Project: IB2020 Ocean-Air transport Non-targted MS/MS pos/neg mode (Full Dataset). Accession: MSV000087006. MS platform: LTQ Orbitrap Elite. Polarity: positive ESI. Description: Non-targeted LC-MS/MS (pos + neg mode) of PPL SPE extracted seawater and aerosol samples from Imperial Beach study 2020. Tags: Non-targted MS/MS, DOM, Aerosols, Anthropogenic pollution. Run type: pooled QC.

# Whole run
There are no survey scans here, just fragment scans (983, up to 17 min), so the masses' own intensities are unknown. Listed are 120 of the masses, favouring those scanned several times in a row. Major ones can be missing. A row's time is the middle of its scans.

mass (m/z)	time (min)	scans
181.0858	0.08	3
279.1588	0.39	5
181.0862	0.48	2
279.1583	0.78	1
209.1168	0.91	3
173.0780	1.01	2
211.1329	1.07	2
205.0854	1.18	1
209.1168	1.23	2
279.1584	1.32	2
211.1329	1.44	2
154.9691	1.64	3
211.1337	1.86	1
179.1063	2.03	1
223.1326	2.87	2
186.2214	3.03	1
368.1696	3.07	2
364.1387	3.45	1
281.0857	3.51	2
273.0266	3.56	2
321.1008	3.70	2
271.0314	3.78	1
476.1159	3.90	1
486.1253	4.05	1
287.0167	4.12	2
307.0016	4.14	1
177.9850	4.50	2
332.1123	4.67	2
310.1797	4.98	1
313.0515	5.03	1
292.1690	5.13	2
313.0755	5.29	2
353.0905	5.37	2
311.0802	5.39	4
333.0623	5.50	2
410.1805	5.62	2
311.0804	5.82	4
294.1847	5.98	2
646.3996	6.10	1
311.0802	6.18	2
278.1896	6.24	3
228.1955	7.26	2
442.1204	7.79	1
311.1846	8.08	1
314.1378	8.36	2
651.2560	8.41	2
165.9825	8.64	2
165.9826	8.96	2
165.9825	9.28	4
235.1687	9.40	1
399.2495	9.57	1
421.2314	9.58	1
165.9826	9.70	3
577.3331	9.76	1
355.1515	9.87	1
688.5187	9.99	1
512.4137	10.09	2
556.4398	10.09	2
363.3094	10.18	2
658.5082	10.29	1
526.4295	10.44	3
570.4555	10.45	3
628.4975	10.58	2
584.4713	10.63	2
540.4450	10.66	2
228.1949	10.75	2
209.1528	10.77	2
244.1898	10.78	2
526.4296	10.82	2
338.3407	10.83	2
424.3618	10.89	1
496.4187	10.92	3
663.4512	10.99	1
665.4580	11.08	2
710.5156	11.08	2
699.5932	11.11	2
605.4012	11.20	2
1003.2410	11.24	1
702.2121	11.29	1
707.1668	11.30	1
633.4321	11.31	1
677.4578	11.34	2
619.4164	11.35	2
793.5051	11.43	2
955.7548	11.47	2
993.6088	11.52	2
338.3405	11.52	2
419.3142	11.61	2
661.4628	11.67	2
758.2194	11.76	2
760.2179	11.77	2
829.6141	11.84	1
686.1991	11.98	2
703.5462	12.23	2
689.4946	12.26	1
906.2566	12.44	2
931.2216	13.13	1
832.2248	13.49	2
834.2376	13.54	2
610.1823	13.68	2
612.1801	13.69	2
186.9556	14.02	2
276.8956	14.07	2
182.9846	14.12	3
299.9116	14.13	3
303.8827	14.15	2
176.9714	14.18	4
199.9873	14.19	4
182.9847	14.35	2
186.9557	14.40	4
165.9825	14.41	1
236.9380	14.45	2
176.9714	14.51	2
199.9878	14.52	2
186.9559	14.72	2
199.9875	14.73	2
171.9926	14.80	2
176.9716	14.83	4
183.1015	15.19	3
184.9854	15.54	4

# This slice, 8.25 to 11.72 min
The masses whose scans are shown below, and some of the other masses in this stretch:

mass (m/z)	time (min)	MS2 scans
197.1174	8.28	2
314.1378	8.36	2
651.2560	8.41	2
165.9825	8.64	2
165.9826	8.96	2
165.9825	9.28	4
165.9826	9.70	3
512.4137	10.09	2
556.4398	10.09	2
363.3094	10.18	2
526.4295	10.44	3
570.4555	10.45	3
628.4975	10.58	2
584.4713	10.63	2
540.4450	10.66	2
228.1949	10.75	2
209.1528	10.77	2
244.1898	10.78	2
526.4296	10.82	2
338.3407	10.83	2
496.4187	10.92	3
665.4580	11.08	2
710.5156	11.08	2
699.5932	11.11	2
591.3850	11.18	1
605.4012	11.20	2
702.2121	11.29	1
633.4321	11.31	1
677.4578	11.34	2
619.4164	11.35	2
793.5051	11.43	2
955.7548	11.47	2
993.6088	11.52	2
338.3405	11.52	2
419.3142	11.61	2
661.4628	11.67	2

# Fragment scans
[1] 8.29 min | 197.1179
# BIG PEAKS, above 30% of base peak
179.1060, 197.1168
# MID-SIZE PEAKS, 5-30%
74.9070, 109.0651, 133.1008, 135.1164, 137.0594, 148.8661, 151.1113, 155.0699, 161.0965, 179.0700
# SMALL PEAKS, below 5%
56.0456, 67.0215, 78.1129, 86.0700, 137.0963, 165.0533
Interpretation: Tentatively Loliolide, CC1(C)CC(O)CC2(C)OC(=O)C=C12 or a related isomer (C11H16O3, [M+H]+). Confidence 0.55.
Peak assignments:
109.0651 C7H9O+ (loss of C4H8O2)
133.1008 C10H13+ (loss of CH2O2 + H2O)
135.1164 C10H15+ (loss of CH2O3)
137.0594 C8H9O2+ (loss of C3H8O)
137.0963 C9H13O+ (loss of C2H4O2)
151.1113 C10H15O+ (loss of CH2O2)
155.0699 C8H11O3+ (loss of C3H6)
161.0965 C11H13O+ (loss of 2 H2O)
179.1060 C11H15O2+ (loss of H2O)
197.1168 C11H17O3+ precursor
Candidates for C11H16O3 [M+H]+, with the chance of each:
Loliolide, CC1(C)CC(O)CC2(C)OC(=O)C=C12 0.33
CC1(C)CC(O)CC2(C)OC1=CC2=O 0.04
not listed 0.63

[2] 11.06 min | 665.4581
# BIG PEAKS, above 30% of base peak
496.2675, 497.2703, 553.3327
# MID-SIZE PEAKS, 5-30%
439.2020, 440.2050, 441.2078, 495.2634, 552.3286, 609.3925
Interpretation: Ion formula probably C42H64O4P+. The selected precursor is its M+2 isotope peak.

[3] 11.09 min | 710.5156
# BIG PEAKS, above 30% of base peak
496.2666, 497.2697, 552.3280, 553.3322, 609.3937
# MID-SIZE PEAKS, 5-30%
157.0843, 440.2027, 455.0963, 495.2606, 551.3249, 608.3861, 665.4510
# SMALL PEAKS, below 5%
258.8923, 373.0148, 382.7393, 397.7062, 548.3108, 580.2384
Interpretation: Formula candidates: C40H72NO9+ 0.13.

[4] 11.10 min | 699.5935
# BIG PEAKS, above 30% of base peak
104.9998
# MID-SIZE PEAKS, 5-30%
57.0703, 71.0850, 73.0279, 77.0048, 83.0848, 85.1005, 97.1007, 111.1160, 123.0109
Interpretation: Ion formula probably C42H83O5S+. Confidence 0.89. Class: Carboxylic acids and derivatives.
Peak assignments:
57.0703 C4H9+
71.0850 C5H11+
73.0279 C3H5O2+
77.0048 C2H5OS+
83.0848 C6H11+
85.1005 C6H13+
97.1007 C7H13+
104.9998 C3H5O2S+
111.1160 C8H15+
123.0109 C3H7O3S+

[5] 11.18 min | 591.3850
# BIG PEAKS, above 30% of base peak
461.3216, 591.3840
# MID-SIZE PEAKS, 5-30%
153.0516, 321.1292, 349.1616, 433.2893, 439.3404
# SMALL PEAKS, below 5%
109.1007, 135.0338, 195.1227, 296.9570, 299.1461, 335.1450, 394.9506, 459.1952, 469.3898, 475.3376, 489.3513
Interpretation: Ion formula probably C32H56NaO8+.
Peak assignments:
109.1007 C8H13+
153.0516 C6H10NaO3+
195.1227 C8H19O5+
321.1292 C15H22NaO6+
335.1450 C16H24NaO6+
349.1616 C17H26NaO6+
433.2893 C24H42NaO5+
469.3898 C28H53O5+
489.3513 C28H50NaO5+
591.3840 C32H56NaO8+ precursor

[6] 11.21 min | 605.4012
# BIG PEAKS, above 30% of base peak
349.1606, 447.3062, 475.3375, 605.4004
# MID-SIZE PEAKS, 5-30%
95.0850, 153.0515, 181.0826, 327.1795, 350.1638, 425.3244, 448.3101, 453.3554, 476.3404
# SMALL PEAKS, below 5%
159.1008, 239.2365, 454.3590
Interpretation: Ion formula probably C33H58NaO8+.
Peak assignments:
95.0850 C7H11+
153.0515 C6H10NaO3+
159.1008 C8H15O3+
181.0826 C8H14NaO3+
239.2365 C16H31O+
327.1795 C17H27O6+
349.1606 C17H26NaO6+
605.4004 C33H58NaO8+ precursor

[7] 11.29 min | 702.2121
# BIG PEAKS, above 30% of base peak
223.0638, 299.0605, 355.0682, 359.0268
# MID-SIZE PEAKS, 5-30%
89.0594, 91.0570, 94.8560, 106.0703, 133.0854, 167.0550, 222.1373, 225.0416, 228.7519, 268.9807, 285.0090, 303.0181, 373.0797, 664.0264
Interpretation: Reads as siloxane background ion. Confidence 0.95.

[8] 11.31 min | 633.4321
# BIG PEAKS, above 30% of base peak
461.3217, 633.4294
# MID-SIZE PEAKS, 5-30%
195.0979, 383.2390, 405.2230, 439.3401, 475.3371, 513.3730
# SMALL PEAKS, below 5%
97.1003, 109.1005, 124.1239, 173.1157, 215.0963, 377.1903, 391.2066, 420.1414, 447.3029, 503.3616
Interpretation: Ion formula probably C35H62NaO8+.
Peak assignments:
97.1003 C7H13+
109.1005 C8H13+
173.1157 C9H17O3+
195.0979 C9H16NaO3+
377.1903 C19H30NaO6+
391.2066 C20H32NaO6+
405.2230 C21H34NaO6+
447.3029 C25H44NaO5+
633.4294 C35H62NaO8+ precursor

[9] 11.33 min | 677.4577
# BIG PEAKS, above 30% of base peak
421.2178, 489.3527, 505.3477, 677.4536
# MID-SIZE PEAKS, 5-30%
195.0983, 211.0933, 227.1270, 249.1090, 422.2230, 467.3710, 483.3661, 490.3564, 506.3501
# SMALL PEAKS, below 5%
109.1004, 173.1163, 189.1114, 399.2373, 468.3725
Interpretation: Ion formula probably C37H66NaO9+.
Peak assignments:
109.1004 C8H13+
173.1163 C9H17O3+
189.1114 C9H17O4+
195.0983 C9H16NaO3+
211.0933 C9H16NaO4+
227.1270 C12H19O4+
249.1090 C12H18NaO4+
399.2373 C21H35O7+
421.2178 C21H34NaO7+
677.4536 C37H66NaO9+ precursor

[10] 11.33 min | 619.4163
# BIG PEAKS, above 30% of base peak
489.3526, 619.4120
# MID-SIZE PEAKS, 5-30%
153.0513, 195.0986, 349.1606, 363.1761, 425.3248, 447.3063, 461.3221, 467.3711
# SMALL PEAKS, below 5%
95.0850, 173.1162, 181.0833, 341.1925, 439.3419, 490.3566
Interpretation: Ion formula probably C34H60NaO8+.
Peak assignments:
95.0850 C7H11+
153.0513 C6H10NaO3+
173.1162 C9H17O3+
181.0833 C8H14NaO3+
195.0986 C9H16NaO3+
349.1606 C17H26NaO6+
363.1761 C18H28NaO6+
439.3419 C26H47O5+
619.4120 C34H60NaO8+ precursor

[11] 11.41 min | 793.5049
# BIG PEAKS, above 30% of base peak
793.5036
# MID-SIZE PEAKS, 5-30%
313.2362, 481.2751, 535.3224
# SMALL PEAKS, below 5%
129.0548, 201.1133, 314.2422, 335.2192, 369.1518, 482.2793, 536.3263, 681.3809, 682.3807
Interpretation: Ion formula probably C42H74NaO12+. Confidence 0.58.
Peak assignments:
129.0548 C6H9O3+
313.2362 C18H33O4+
681.3809 C34H58NaO12+
793.5036 C42H74NaO12+ precursor
Candidates for C42H74O12 [M+Na]+, with the chance of each:
CCCCC(CC)COC(=O)CCCCC(=O)OCC(C)COC(=O)CCCCC(=O)OCC(C)COC(=O)CCCCC(=O)OCC(CC)CCCC (in silico) 0.11
not listed 0.89

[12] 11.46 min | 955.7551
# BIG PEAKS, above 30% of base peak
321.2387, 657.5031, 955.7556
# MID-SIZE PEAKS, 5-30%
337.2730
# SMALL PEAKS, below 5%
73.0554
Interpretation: Ion formula probably C57H104NaO9+.
Peak assignments:
337.2730 C21H37O3+
955.7556 C57H104NaO9+ precursor

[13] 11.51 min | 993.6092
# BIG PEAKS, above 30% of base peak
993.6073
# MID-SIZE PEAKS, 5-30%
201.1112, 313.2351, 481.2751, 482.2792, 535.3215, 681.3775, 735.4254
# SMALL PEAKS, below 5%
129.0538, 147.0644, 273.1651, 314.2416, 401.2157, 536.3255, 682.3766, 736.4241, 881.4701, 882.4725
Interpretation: No confident match or formula.

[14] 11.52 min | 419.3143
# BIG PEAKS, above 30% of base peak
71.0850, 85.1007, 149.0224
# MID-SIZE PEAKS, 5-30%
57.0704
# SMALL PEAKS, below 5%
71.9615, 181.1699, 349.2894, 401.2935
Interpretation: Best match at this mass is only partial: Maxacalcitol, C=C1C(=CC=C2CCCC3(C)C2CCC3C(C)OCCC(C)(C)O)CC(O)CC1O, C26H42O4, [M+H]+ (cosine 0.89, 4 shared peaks). Formula candidates: C26H43O4+ 0.84. The first would be C26H42O4 as [M+H]+. If C26H43O4+: assigned ions: 149.0224 C8H5O3+, 85.1007 C6H13+, 71.0850 C5H11+, 57.0704 C4H9+.

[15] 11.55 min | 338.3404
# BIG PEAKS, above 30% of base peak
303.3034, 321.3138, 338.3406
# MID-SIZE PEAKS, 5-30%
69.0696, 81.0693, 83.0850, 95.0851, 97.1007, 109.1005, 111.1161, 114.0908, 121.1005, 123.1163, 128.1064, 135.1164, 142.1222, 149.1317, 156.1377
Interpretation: Tentatively the lipid FA 22:1 amide (C22H43NO, [M+H]+). Confidence 0.58.
Peak assignments:
69.0696 C5H9+
81.0693 C6H9+
83.0850 C6H11+
95.0851 C7H11+
97.1007 C7H13+
109.1005 C8H13+
111.1161 C8H15+
114.0908 C6H12NO+
121.1005 C9H13+
123.1163 C9H15+
128.1064 C7H14NO+
135.1164 C10H15+
142.1222 C8H16NO+
149.1317 C11H17+
156.1377 C9H18NO+
303.3034 C22H39+ (loss of H2O + NH3)
321.3138 C22H41O+ (loss of NH3)
338.3406 C22H44NO+ precursor

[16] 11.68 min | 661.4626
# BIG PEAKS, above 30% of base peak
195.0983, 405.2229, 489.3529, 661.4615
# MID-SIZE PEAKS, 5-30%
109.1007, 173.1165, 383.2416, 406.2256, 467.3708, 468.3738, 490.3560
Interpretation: Ion formula probably C37H66NaO8+.
Peak assignments:
109.1007 C8H13+
173.1165 C9H17O3+
195.0983 C9H16NaO3+
405.2229 C21H34NaO6+
661.4615 C37H66NaO8+ precursor

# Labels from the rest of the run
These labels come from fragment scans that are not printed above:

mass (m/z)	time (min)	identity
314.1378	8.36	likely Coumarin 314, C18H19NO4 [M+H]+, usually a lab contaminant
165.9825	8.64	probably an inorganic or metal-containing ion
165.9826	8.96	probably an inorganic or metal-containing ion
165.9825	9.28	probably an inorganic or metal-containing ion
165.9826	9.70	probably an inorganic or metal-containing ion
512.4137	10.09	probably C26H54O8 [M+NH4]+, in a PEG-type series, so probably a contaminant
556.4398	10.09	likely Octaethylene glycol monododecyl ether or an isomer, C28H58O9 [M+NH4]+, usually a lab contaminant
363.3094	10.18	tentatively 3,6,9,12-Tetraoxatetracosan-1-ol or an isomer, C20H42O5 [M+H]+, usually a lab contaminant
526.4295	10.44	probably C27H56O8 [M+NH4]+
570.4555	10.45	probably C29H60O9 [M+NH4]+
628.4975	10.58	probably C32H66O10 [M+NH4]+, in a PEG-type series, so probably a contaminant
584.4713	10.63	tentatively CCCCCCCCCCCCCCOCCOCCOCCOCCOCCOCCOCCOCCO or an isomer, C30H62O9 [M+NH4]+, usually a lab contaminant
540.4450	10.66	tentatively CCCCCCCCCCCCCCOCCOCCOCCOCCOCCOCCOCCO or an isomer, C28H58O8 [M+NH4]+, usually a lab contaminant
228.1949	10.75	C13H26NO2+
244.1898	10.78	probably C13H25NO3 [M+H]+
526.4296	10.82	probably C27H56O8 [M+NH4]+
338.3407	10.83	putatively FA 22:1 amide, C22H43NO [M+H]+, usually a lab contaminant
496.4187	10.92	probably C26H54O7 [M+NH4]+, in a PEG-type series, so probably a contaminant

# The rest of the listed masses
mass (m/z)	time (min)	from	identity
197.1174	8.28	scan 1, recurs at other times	tentatively Loliolide or an isomer, C11H16O3 [M+H]+ (perhaps background, or a peak's tail)
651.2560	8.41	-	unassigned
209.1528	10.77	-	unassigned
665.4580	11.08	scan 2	perhaps an isotope peak of C42H64O4P+
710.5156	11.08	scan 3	unassigned
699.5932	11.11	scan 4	tentatively C42H83O5S+
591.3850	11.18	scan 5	tentatively C32H56NaO8+
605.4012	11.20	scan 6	tentatively C33H58NaO8+
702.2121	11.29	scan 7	probably a siloxane background ion
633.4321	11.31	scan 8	tentatively C35H62NaO8+
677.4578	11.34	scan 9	tentatively C37H66NaO9+
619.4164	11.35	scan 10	tentatively C34H60NaO8+
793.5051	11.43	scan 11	tentatively C42H74NaO12+
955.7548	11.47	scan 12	tentatively C57H104NaO9+
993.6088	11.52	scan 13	unassigned
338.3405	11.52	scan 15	tentatively FA 22:1 amide, C22H43NO [M+H]+, usually a lab contaminant
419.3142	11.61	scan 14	unassigned
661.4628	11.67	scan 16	tentatively C37H66NaO8+